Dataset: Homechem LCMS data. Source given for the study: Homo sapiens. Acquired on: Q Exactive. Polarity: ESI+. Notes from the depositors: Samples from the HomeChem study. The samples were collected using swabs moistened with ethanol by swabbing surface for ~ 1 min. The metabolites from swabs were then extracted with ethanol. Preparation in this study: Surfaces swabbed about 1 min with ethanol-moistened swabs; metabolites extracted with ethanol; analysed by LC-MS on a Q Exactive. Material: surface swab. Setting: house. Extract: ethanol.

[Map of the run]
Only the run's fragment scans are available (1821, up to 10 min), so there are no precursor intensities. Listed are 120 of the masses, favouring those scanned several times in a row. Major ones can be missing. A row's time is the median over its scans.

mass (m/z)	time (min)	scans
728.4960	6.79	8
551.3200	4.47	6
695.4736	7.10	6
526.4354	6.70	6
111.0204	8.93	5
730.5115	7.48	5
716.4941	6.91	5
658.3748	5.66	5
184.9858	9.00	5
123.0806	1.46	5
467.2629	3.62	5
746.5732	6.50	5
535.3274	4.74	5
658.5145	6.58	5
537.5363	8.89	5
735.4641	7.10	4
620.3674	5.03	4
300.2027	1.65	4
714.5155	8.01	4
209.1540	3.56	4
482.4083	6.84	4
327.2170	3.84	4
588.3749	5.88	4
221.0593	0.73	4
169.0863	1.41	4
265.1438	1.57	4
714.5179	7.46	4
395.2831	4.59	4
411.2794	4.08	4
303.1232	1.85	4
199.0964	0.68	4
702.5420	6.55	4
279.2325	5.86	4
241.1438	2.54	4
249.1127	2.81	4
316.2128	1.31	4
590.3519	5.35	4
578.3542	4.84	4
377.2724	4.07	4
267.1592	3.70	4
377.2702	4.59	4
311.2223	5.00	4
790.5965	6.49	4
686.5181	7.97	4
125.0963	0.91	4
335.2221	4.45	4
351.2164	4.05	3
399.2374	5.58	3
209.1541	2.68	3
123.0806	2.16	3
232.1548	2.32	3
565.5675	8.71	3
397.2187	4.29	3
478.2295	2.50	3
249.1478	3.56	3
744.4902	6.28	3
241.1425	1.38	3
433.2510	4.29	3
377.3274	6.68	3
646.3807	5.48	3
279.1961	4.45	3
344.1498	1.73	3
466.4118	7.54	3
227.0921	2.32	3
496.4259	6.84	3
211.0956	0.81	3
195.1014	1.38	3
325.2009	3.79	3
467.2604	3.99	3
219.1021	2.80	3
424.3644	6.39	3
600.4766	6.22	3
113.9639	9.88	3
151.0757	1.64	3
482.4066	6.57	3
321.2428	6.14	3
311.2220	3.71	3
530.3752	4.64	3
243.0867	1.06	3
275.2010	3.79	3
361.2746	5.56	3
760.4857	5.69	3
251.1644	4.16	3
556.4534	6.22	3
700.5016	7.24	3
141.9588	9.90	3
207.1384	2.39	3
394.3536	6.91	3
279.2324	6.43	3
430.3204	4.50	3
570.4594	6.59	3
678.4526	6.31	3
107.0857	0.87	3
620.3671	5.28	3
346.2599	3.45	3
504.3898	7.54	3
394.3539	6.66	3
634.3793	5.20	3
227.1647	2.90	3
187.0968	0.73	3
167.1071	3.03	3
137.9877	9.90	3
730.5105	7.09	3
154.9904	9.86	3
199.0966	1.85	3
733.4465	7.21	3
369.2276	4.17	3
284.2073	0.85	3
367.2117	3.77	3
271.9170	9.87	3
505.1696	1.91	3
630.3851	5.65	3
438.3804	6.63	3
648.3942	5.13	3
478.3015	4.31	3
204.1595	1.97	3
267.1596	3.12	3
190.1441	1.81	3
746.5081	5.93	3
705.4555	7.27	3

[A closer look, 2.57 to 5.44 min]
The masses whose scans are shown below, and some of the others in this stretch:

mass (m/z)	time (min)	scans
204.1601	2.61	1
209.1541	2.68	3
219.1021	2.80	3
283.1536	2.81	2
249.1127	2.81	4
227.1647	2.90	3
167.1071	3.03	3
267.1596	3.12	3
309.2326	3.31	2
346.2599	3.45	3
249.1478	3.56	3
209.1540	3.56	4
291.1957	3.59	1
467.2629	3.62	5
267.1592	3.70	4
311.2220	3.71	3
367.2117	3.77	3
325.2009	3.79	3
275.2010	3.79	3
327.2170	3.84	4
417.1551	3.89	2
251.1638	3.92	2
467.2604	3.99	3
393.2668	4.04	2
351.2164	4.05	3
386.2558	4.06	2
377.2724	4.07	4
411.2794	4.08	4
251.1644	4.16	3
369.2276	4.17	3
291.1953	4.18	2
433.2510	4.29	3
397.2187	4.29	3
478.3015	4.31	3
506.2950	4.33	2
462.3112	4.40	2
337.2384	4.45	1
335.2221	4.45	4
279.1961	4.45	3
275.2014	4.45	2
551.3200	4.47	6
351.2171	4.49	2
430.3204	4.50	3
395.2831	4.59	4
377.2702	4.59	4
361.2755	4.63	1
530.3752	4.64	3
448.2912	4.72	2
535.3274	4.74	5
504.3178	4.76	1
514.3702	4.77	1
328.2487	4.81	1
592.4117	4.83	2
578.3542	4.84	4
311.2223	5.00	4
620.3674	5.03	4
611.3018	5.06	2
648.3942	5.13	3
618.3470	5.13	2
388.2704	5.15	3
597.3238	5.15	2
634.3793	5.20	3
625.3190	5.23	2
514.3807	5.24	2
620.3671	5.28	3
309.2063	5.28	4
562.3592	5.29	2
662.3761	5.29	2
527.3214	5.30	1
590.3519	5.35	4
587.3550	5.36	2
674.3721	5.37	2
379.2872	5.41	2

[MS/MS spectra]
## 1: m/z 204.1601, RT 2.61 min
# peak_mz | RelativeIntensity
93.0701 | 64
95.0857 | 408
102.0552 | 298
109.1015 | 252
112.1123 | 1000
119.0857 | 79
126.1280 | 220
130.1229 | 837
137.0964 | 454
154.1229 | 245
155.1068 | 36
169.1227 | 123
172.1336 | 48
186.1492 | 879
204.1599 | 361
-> Composition C10H22NO3+; not identified further.
Peaks:
  204.1599: precursor
  186.1492: C10H20NO2+ (H2O lost)
  172.1336: C9H18NO2+ (CH4O lost)
  169.1227: C10H17O2+ (H2O + NH3 lost)
  154.1229: C9H16NO+
  137.0964: C9H13O+
  130.1229: C7H16NO+ (C3H6O2 lost)
  126.1280: C8H16N+ (C2H6O3 lost)
  119.0857: C9H11+
  112.1123: C7H14N+ (C3H8O3 lost)
  109.1015: C8H13+
  102.0552: C4H8NO2+
  95.0857: C7H11+
  93.0701: C7H9+

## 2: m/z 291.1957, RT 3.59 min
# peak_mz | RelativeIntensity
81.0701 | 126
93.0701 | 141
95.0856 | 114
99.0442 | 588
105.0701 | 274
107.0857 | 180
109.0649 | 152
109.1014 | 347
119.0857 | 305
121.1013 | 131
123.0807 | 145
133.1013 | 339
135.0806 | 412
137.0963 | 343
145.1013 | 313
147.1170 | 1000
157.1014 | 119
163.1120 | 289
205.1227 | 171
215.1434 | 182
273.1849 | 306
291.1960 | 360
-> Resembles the [M+H]+ spectrum of nandrolone (CC12CCC3C4=C(CCC3C1CCC2O)CC(=O)CC4, m/z 275.2006); the precursor differs by +O. 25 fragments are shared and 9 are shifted. Likely C18H26O3, observed as [M+H]+. Treat the relationship as a lead only.
Peaks:
  291.1960: precursor
  273.1849: C18H25O2+ (H2O lost)
  215.1434: C15H19O+ (C3H8O2 lost)
  163.1120: C11H15O+
  157.1014: C12H13+
  147.1170: C11H15+
  145.1013: C11H13+
  137.0963: C9H13O+
  119.0857: C9H11+
  109.1014: C8H13+
  109.0649: C7H9O+
  107.0857: C8H11+
  105.0701: C8H9+
  99.0442: C5H7O2+
  95.0856: C7H11+
  93.0701: C7H9+
  81.0701: C6H9+

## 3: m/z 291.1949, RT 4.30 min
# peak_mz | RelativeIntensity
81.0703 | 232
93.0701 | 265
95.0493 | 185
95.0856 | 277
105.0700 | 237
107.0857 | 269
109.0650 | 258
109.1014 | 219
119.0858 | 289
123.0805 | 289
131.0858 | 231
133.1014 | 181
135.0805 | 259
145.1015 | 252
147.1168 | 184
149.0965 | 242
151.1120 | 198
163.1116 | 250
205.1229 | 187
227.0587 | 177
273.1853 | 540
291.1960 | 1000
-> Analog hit: 8-[3-oxo-2-[(E)-pent-2-enyl]cyclopenten-1-yl]octanoic acid | CCC=CCC1=C(CCCCCCCC(=O)O)CCC1=O | [M+H]+ | delta -2.0157 | -H2. 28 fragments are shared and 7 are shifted. So [M+H]+ of C18H26O3. Likely change: two fewer hydrogens (one more ring or double bond). The formula is firmer than the structure.
Peaks:
  291.1960: precursor
  273.1853: C18H25O2+ (H2O lost)
  163.1116: C11H15O+
  149.0965: C10H13O+
  147.1168: C11H15+
  145.1015: C11H13+
  131.0858: C10H11+
  119.0858: C9H11+
  109.1014: C8H13+
  109.0650: C7H9O+
  107.0857: C8H11+
  105.0700: C8H9+
  95.0856: C7H11+
  95.0493: C6H7O+
  93.0701: C7H9+
  81.0703: C6H9+

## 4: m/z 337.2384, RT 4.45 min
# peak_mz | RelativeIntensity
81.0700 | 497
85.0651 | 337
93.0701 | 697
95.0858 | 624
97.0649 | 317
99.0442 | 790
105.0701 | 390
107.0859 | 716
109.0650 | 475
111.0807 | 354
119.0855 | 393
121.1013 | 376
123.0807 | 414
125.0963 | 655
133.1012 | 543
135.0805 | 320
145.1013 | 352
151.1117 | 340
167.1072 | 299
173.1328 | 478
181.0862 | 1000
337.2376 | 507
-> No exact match. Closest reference: FA 18:2;O3 ([M+H-2H2O]+ 293.2111), shifted by +44.0262 (+C2H4O). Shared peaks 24, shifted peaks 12. That gives C20H33O4+. The formula is firmer than the structure.
Peaks:
  337.2376: precursor
  173.1328: C13H17+
  167.1072: C10H15O2+
  151.1117: C10H15O+
  145.1013: C11H13+
  119.0855: C9H11+
  111.0807: C7H11O+
  109.0650: C7H9O+
  107.0859: C8H11+
  105.0701: C8H9+
  99.0442: C5H7O2+
  97.0649: C6H9O+
  95.0858: C7H11+
  93.0701: C7H9+
  81.0700: C6H9+

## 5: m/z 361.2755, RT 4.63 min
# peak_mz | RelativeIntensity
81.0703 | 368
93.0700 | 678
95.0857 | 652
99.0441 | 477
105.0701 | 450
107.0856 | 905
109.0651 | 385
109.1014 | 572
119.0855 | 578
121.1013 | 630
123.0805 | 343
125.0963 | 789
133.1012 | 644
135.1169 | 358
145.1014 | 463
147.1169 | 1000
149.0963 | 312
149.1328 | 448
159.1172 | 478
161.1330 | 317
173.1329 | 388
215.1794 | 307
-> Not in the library, but it fragments like Dihydrotestosterone (CC12CCC3C(CCC4CC(=O)CCC43C)C1CCC2O) offset by +70.0419 = +C4H6O. (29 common, 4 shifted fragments) That gives C23H36O3 ([M+H]+). Treat the relationship as a lead only.
Peaks:
  215.1794: C16H23+
  173.1329: C13H17+
  161.1330: C12H17+
  159.1172: C12H15+
  149.1328: C11H17+
  149.0963: C10H13O+
  147.1169: C11H15+
  145.1014: C11H13+
  135.1169: C10H15+
  119.0855: C9H11+
  109.1014: C8H13+
  107.0856: C8H11+
  105.0701: C8H9+
  95.0857: C7H11+
  93.0700: C7H9+
  81.0703: C6H9+

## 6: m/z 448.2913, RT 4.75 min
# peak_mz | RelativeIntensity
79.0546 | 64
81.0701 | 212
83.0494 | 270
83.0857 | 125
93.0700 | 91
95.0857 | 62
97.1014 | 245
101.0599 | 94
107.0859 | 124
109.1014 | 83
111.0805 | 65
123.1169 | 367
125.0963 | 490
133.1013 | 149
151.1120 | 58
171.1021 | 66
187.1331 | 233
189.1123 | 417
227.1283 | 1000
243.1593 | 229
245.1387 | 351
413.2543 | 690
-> Ion formula probably C22H42NO8+.
Peaks:
  413.2543: C22H37O7+ (H2O + NH3 lost)
  245.1387: C12H21O5+
  243.1593: C13H23O4+
  227.1283: C12H19O4+
  189.1123: C9H17O4+
  187.1331: C10H19O3+
  171.1021: C9H15O3+
  151.1120: C10H15O+
  123.1169: C9H15+
  111.0805: C7H11O+
  109.1014: C8H13+
  107.0859: C8H11+
  101.0599: C5H9O2+
  97.1014: C7H13+
  95.0857: C7H11+
  93.0700: C7H9+
  83.0857: C6H11+
  83.0494: C5H7O+
  81.0701: C6H9+
  79.0546: C6H7+

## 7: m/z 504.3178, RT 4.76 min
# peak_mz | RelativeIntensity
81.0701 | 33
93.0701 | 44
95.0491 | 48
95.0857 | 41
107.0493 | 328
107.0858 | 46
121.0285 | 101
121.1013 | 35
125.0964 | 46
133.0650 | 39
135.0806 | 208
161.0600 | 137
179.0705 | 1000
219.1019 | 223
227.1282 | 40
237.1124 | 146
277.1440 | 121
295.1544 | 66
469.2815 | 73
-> Ion formula probably C25H46NO9+. This ion alone may not settle the call.
Peaks:
  469.2815: C25H41O8+ (H2O + NH3 lost)
  277.1440: C16H21O4+
  237.1124: C13H17O4+
  227.1282: C12H19O4+
  219.1019: C13H15O3+
  179.0705: C10H11O3+
  161.0600: C10H9O2+
  121.0285: C7H5O2+
  107.0858: C8H11+
  107.0493: C7H7O+
  95.0857: C7H11+
  95.0491: C6H7O+
  93.0701: C7H9+

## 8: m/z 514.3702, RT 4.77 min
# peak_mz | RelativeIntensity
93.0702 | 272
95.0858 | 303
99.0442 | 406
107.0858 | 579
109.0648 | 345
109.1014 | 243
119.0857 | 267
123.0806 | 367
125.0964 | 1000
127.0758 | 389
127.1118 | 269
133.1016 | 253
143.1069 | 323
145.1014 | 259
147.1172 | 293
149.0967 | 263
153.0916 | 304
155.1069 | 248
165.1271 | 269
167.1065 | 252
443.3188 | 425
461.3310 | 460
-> Small ions: 155.1069 C9H15O2+, 153.0916 C9H13O2+, 149.0967 C10H13O+, 147.1172 C11H15+, 145.1014 C11H13+, 143.1069 C8H15O2+, 127.1118 C8H15O+, 127.0758 C7H11O2+, 119.0857 C9H11+, 109.1014 C8H13+, 109.0648 C7H9O+, 107.0858 C8H11+, 99.0442 C5H7O2+, 95.0858 C7H11+, 93.0702 C7H9+. Tentative formulas, best first: C35H48NO2+, score 0.42. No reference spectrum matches.

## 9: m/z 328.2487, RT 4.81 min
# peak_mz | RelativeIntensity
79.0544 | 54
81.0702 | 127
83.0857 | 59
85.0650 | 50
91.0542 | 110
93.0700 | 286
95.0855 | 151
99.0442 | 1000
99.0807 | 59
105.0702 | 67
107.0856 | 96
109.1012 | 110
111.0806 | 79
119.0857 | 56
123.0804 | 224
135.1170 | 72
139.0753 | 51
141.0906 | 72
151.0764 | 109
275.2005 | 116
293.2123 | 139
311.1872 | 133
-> Likely formula C18H30O4 ([M+NH4]+, ion C18H34NO4+).
Peaks:
  293.2123: C18H29O3+ (H2O + NH3 lost)
  275.2005: C18H27O2+ (2 H2O + NH3 lost)
  151.0764: C9H11O2+
  141.0906: C8H13O2+
  139.0753: C8H11O2+
  135.1170: C10H15+
  119.0857: C9H11+
  111.0806: C7H11O+
  109.1012: C8H13+
  107.0856: C8H11+
  105.0702: C8H9+
  99.0807: C6H11O+
  99.0442: C5H7O2+
  95.0855: C7H11+
  93.0700: C7H9+
  91.0542: C7H7+
  85.0650: C5H9O+
  83.0857: C6H11+
  81.0702: C6H9+
  79.0544: C6H7+

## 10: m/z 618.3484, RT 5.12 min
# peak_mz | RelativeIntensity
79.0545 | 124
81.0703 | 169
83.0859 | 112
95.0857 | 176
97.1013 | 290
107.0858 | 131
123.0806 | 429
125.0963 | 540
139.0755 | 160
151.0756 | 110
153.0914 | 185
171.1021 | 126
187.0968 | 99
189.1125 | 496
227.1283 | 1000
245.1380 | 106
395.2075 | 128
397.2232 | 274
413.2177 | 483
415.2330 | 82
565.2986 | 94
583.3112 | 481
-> Precursor loses H2O + NH3 to 583.3112. Tentative formulas, best first: C30H52NO12+, score 0.53. Assuming C30H52NO12+: fragments: 583.3112 C30H47O11+, 415.2330 C21H35O8+, 413.2177 C21H33O8+, 397.2232 C21H33O7+, 395.2075 C21H31O7+, 245.1380 C12H21O5+, 227.1283 C12H19O4+, 189.1125 C9H17O4+, 187.0968 C9H15O4+, 171.1021 C9H15O3+, 153.0914 C9H13O2+, 151.0756 C9H11O2+, 139.0755 C8H11O2+, 107.0858 C8H11+, 97.1013 C7H13+, 95.0857 C7H11+, 83.0859 C6H11+, 81.0703 C6H9+, 79.0545 C6H7+. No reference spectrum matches.

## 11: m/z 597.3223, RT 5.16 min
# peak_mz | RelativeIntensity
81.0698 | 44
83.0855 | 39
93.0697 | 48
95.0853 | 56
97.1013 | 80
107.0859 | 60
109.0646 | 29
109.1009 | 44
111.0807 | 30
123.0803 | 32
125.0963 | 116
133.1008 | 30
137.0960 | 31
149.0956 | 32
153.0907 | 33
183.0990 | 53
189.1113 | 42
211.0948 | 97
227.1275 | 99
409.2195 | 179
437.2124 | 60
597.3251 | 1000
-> Ion formula probably C29H50NaO11+.
Peaks:
  597.3251: precursor
  409.2195: C20H34NaO7+
  227.1275: C12H19O4+
  211.0948: C9H16NaO4+
  183.0990: C8H16NaO3+
  153.0907: C9H13O2+
  149.0956: C10H13O+
  137.0960: C9H13O+
  111.0807: C7H11O+
  109.1009: C8H13+
  109.0646: C7H9O+
  107.0859: C8H11+
  97.1013: C7H13+
  95.0853: C7H11+
  93.0697: C7H9+
  83.0855: C6H11+
  81.0698: C6H9+

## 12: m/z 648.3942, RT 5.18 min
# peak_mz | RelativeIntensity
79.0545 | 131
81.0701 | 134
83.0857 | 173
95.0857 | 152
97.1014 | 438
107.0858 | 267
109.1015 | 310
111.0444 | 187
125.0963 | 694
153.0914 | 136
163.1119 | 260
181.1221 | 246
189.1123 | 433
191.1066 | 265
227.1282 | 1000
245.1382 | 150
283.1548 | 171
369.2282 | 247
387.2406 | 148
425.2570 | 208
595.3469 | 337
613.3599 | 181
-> Likely formula C32H54O12 ([M+NH4]+, ion C32H58NO12+).
Peaks:
  613.3599: C32H53O11+ (H2O + NH3 lost)
  595.3469: C32H51O10+ (2 H2O + NH3 lost)
  369.2282: C20H33O6+
  283.1548: C15H23O5+
  245.1382: C12H21O5+
  227.1282: C12H19O4+
  191.1066: C12H15O2+
  189.1123: C9H17O4+
  181.1221: C11H17O2+
  163.1119: C11H15O+
  153.0914: C9H13O2+
  111.0444: C6H7O2+
  109.1015: C8H13+
  107.0858: C8H11+
  97.1014: C7H13+
  95.0857: C7H11+
  83.0857: C6H11+
  81.0701: C6H9+
  79.0545: C6H7+

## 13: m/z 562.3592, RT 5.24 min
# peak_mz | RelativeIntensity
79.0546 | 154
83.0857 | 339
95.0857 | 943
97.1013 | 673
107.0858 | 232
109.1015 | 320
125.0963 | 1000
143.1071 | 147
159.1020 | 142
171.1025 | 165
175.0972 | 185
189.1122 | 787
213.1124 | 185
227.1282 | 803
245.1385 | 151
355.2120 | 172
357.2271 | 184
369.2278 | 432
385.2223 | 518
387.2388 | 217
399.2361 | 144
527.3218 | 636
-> Ion formula probably C28H52NO10+.
Peaks:
  527.3218: C28H47O9+ (H2O + NH3 lost)
  387.2388: C20H35O7+
  385.2223: C20H33O7+
  369.2278: C20H33O6+
  357.2271: C19H33O6+
  355.2120: C19H31O6+
  245.1385: C12H21O5+
  227.1282: C12H19O4+
  213.1124: C11H17O4+
  189.1122: C9H17O4+
  175.0972: C8H15O4+
  171.1025: C9H15O3+
  159.1020: C8H15O3+
  143.1071: C8H15O2+
  109.1015: C8H13+
  107.0858: C8H11+
  97.1013: C7H13+
  95.0857: C7H11+
  83.0857: C6H11+
  79.0546: C6H7+

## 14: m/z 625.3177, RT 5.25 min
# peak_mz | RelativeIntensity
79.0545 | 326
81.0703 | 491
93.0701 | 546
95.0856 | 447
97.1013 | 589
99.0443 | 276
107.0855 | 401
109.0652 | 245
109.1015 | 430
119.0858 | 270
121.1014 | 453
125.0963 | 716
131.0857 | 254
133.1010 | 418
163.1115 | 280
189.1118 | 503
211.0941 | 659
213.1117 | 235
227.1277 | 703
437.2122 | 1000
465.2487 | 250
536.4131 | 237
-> Small ions: 131.0857 C10H11+, 119.0858 C9H11+, 109.1015 C8H13+, 109.0652 C7H9O+, 107.0855 C8H11+, 99.0443 C5H7O2+, 97.1013 C7H13+, 95.0856 C7H11+, 93.0701 C7H9+, 81.0703 C6H9+, 79.0545 C6H7+. No confident formula. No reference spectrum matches.

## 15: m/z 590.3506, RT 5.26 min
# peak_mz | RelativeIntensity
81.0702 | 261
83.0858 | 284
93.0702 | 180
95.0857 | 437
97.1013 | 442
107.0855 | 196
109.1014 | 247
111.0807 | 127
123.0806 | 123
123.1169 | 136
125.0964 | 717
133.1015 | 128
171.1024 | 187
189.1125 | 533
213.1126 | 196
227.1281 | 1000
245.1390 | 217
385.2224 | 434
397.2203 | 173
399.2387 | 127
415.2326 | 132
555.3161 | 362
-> Small ions: 171.1024 C9H15O3+, 123.1169 C9H15+, 111.0807 C7H11O+, 109.1014 C8H13+, 107.0855 C8H11+, 97.1013 C7H13+, 95.0857 C7H11+, 93.0702 C7H9+, 83.0858 C6H11+, 81.0702 C6H9+. No confident formula. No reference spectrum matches.

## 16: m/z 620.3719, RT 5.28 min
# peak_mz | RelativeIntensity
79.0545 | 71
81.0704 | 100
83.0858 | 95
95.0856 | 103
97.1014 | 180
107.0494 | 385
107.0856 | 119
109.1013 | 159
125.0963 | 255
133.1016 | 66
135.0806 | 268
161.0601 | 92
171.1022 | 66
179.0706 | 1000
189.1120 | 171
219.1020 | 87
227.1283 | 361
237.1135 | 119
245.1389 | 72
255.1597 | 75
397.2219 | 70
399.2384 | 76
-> Tentative formulas, best first: C34H55NO7P+, score 0.56. Assuming C34H55NO7P+: fragments: 255.1597 C14H23O4+, 237.1135 C13H17O4+, 227.1283 C12H19O4+, 219.1020 C13H15O3+, 189.1120 C9H17O4+, 179.0706 C10H11O3+, 171.1022 C9H15O3+, 161.0601 C10H9O2+, 109.1013 C8H13+, 107.0856 C8H11+, 107.0494 C7H7O+, 97.1014 C7H13+, 95.0856 C7H11+, 83.0858 C6H11+, 81.0704 C6H9+, 79.0545 C6H7+. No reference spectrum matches.

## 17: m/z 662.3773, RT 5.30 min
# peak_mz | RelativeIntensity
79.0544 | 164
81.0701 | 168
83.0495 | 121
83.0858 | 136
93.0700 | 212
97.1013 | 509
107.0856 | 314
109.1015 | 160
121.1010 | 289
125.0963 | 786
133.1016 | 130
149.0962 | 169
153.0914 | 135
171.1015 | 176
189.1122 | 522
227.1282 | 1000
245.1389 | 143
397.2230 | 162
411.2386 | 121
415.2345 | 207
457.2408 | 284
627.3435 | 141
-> Small ions: 149.0962 C10H13O+, 109.1015 C8H13+, 107.0856 C8H11+, 97.1013 C7H13+, 93.0700 C7H9+, 83.0858 C6H11+, 83.0495 C5H7O+, 81.0701 C6H9+, 79.0544 C6H7+. Tentative formulas, best first: C32H56NO13+, score 0.28. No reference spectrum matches.

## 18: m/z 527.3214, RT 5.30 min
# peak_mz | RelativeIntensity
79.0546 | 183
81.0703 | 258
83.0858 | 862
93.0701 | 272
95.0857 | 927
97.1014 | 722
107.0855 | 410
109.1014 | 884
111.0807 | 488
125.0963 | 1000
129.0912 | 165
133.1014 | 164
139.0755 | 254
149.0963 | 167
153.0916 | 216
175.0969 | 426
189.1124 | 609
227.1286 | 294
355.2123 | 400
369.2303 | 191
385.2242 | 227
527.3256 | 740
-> Tentative formulas, best first: C28H47O9+, score 0.74. Assuming C28H47O9+: fragments: 385.2242 C20H33O7+, 355.2123 C19H31O6+, 227.1286 C12H19O4+, 189.1124 C9H17O4+, 175.0969 C8H15O4+, 153.0916 C9H13O2+, 149.0963 C10H13O+, 139.0755 C8H11O2+, 129.0912 C7H13O2+, 111.0807 C7H11O+, 109.1014 C8H13+, 107.0855 C8H11+, 97.1014 C7H13+, 95.0857 C7H11+, 93.0701 C7H9+, 83.0858 C6H11+, 81.0703 C6H9+, 79.0546 C6H7+. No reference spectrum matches.

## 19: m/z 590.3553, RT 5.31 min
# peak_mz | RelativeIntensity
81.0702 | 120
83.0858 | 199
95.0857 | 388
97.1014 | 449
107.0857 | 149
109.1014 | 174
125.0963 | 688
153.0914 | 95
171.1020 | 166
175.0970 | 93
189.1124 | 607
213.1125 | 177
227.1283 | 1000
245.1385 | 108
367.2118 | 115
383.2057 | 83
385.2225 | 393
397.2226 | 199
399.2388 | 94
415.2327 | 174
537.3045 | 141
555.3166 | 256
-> Ion formula probably C29H52NO11+. This ion alone may not settle the call.
Peaks:
  555.3166: C29H47O10+ (H2O + NH3 lost)
  537.3045: C29H45O9+ (2 H2O + NH3 lost)
  415.2327: C21H35O8+
  399.2388: C21H35O7+
  397.2226: C21H33O7+
  385.2225: C20H33O7+
  383.2057: C20H31O7+
  367.2118: C20H31O6+
  245.1385: C12H21O5+
  227.1283: C12H19O4+
  213.1125: C11H17O4+
  189.1124: C9H17O4+
  175.0970: C8H15O4+
  171.1020: C9H15O3+
  153.0914: C9H13O2+
  109.1014: C8H13+
  107.0857: C8H11+
  97.1014: C7H13+
  95.0857: C7H11+
  83.0858: C6H11+
  81.0702: C6H9+

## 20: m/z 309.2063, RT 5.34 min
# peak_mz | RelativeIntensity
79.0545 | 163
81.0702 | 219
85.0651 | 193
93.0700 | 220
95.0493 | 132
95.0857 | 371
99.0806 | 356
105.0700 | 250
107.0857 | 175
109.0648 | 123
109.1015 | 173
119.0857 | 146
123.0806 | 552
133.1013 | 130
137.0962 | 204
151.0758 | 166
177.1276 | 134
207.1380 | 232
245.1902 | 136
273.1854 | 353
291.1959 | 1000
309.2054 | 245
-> A weak lead: FA 18:4;O2, C18H28O4, [M+H]+.
Peaks:
  309.2054: precursor
  291.1959: C18H27O3+ (H2O lost)
  273.1854: C18H25O2+ (2 H2O lost)
  245.1902: C17H25O+ (CH2O2 + H2O lost)
  207.1380: C13H19O2+
  177.1276: C12H17O+
  151.0758: C9H11O2+
  137.0962: C9H13O+
  119.0857: C9H11+
  109.1015: C8H13+
  109.0648: C7H9O+
  107.0857: C8H11+
  105.0700: C8H9+
  99.0806: C6H11O+
  95.0857: C7H11+
  95.0493: C6H7O+
  93.0700: C7H9+
  85.0651: C5H9O+
  81.0702: C6H9+
  79.0545: C6H7+

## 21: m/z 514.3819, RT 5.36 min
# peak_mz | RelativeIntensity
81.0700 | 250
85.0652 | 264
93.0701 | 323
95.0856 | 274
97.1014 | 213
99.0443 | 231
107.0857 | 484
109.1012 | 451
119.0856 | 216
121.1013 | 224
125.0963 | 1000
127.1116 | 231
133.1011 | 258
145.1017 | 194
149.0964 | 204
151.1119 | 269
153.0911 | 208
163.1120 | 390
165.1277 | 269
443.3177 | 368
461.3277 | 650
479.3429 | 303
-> Small ions: 165.1277 C11H17O+, 163.1120 C11H15O+, 151.1119 C10H15O+, 149.0964 C10H13O+, 145.1017 C11H13+, 119.0856 C9H11+, 109.1012 C8H13+, 107.0857 C8H11+, 99.0443 C5H7O2+, 97.1014 C7H13+, 95.0856 C7H11+, 93.0701 C7H9+, 85.0652 C5H9O+, 81.0700 C6H9+. No confident formula. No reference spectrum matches.

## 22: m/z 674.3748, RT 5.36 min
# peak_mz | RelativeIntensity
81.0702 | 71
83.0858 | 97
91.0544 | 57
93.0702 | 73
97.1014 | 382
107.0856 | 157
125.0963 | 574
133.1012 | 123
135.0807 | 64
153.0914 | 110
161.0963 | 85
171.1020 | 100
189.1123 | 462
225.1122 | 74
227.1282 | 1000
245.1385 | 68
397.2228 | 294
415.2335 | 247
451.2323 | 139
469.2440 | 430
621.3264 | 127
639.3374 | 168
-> Precursor loses H2O + NH3 to 639.3374. Tentative formulas, best first: C33H56NO13+, score 0.53. The first would be C33H52O13 as [M+NH4]+. Assuming C33H56NO13+: peaks explained: 639.3374 C33H51O12+, 621.3264 C33H49O11+, 469.2440 C24H37O9+, 451.2323 C24H35O8+, 415.2335 C21H35O8+, 397.2228 C21H33O7+, 245.1385 C12H21O5+, 227.1282 C12H19O4+, 225.1122 C12H17O4+, 189.1123 C9H17O4+, 171.1020 C9H15O3+, 161.0963 C11H13O+, 153.0914 C9H13O2+, 107.0856 C8H11+, 97.1014 C7H13+, 93.0702 C7H9+, 91.0544 C7H7+, 83.0858 C6H11+, 81.0702 C6H9+. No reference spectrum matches.

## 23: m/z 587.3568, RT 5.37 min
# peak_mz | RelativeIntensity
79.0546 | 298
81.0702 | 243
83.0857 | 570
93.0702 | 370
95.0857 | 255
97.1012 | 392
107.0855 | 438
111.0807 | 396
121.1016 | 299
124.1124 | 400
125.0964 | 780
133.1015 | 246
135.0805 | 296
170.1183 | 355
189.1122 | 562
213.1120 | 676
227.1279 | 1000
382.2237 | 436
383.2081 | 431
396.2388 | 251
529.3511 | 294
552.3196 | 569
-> Precursor loses H2O + NH3 to 552.3196. Small ions: 170.1183 C9H16NO2+, 124.1124 C8H14N+, 111.0807 C7H11O+, 107.0855 C8H11+, 97.1012 C7H13+, 95.0857 C7H11+, 93.0702 C7H9+, 83.0857 C6H11+, 81.0702 C6H9+, 79.0546 C6H7+. Tentative formulas, best first: C29H51N2O10+, score 0.08. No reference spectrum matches.

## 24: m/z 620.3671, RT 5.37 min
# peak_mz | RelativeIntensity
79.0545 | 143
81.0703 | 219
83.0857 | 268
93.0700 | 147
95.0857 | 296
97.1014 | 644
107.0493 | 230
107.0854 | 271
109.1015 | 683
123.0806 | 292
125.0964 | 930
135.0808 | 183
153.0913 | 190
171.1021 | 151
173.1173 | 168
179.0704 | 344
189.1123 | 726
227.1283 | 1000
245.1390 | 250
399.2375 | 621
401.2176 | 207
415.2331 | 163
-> Ion formula probably C30H54NO12+.
Peaks:
  415.2331: C21H35O8+
  401.2176: C20H33O8+
  399.2375: C21H35O7+
  245.1390: C12H21O5+
  227.1283: C12H19O4+
  189.1123: C9H17O4+
  179.0704: C10H11O3+
  173.1173: C9H17O3+
  171.1021: C9H15O3+
  153.0913: C9H13O2+
  109.1015: C8H13+
  107.0854: C8H11+
  107.0493: C7H7O+
  97.1014: C7H13+
  95.0857: C7H11+
  93.0700: C7H9+
  83.0857: C6H11+
  81.0703: C6H9+
  79.0545: C6H7+

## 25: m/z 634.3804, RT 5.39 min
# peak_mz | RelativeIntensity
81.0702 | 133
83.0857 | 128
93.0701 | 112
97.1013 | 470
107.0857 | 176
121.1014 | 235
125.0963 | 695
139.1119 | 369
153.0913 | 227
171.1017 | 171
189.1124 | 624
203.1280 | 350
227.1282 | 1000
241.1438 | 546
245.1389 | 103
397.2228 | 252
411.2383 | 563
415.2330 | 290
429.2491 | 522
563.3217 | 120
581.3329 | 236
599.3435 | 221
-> Ion formula probably C31H56NO12+.
Peaks:
  599.3435: C31H51O11+ (H2O + NH3 lost)
  581.3329: C31H49O10+ (2 H2O + NH3 lost)
  563.3217: C31H47O9+
  429.2491: C22H37O8+
  415.2330: C21H35O8+
  411.2383: C22H35O7+
  397.2228: C21H33O7+
  245.1389: C12H21O5+
  241.1438: C13H21O4+
  227.1282: C12H19O4+
  203.1280: C10H19O4+
  189.1124: C9H17O4+
  171.1017: C9H15O3+
  153.0913: C9H13O2+
  139.1119: C9H15O+
  107.0857: C8H11+
  97.1013: C7H13+
  93.0701: C7H9+
  83.0857: C6H11+
  81.0702: C6H9+

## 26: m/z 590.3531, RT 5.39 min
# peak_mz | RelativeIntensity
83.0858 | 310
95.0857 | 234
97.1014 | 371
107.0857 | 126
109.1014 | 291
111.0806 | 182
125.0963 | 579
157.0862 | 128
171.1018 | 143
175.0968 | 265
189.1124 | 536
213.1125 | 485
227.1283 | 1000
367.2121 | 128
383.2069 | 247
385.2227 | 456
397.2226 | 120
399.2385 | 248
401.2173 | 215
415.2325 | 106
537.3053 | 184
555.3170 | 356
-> Precursor loses H2O + NH3 to 555.3170. Small ions: 171.1018 C9H15O3+, 157.0862 C8H13O3+, 111.0806 C7H11O+, 109.1014 C8H13+, 107.0857 C8H11+, 97.1014 C7H13+, 95.0857 C7H11+, 83.0858 C6H11+. Tentative formulas, best first: C29H52NO11+, score 0.38. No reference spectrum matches.

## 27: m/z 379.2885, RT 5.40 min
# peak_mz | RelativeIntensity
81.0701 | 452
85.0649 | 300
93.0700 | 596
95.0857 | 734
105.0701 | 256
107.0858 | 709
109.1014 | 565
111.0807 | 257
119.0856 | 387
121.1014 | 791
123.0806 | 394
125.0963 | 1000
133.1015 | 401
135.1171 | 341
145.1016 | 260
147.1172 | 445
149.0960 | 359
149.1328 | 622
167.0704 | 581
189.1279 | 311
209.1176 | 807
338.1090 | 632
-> Small ions: 149.1328 C11H17+, 147.1172 C11H15+, 145.1016 C11H13+, 135.1171 C10H15+, 119.0856 C9H11+, 111.0807 C7H11O+, 109.1014 C8H13+, 107.0858 C8H11+, 105.0701 C8H9+, 95.0857 C7H11+, 93.0700 C7H9+, 85.0649 C5H9O+, 81.0701 C6H9+. No confident formula. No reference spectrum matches.

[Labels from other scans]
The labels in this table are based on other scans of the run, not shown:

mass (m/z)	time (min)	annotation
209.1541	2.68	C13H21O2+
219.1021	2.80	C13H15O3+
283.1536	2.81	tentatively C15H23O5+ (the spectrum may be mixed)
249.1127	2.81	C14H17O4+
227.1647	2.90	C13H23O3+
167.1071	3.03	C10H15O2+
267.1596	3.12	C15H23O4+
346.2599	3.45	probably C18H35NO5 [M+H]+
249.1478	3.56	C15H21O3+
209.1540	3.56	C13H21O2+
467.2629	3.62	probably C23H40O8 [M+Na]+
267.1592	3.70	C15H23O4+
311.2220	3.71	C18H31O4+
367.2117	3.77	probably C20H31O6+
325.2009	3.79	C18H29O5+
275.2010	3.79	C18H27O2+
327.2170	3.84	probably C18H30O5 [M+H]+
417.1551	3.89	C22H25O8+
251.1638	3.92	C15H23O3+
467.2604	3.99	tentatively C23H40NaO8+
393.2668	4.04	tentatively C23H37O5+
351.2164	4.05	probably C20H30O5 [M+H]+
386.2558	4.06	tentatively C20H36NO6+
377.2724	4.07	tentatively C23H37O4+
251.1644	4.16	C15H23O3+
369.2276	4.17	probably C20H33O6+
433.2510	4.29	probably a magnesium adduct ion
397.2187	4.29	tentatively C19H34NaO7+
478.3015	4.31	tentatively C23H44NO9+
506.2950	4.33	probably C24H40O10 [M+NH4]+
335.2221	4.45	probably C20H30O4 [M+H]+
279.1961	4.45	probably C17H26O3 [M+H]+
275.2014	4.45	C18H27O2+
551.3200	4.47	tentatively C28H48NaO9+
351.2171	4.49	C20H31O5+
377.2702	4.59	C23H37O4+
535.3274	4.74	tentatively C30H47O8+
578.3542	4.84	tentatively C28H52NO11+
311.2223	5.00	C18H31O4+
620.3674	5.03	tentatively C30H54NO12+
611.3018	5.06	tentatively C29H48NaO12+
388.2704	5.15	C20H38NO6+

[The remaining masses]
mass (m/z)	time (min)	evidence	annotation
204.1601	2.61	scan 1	C10H22NO3+
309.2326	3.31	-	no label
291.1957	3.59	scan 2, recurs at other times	probably C18H26O3 [M+H]+ (perhaps background, or a peak's tail)
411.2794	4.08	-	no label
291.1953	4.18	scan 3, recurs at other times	probably C18H26O3 [M+H]+ (perhaps background, or a peak's tail)
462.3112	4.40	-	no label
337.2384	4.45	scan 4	C20H33O4+
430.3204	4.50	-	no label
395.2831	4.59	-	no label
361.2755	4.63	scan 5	probably C23H36O3 [M+H]+
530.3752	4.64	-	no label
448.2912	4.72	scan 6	tentatively C22H42NO8+
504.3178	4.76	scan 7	tentatively C25H46NO9+
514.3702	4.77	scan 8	no label
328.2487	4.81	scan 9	probably C18H30O4 [M+NH4]+
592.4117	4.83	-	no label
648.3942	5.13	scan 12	probably C32H54O12 [M+NH4]+
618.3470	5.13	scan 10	no label
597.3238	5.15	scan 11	tentatively C29H50NaO11+
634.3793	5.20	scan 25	tentatively C31H56NO12+
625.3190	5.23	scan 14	no label
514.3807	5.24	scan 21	no label
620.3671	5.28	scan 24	tentatively C30H54NO12+
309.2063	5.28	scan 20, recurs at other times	tentatively FA 18:4;O2, C18H28O4 [M+H]+ (perhaps background, or a peak's tail)
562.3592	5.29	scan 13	tentatively C28H52NO10+
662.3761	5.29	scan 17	no label
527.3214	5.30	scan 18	no label
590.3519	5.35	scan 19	tentatively C29H52NO11+
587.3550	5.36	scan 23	no label
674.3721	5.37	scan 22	no label
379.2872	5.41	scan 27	no label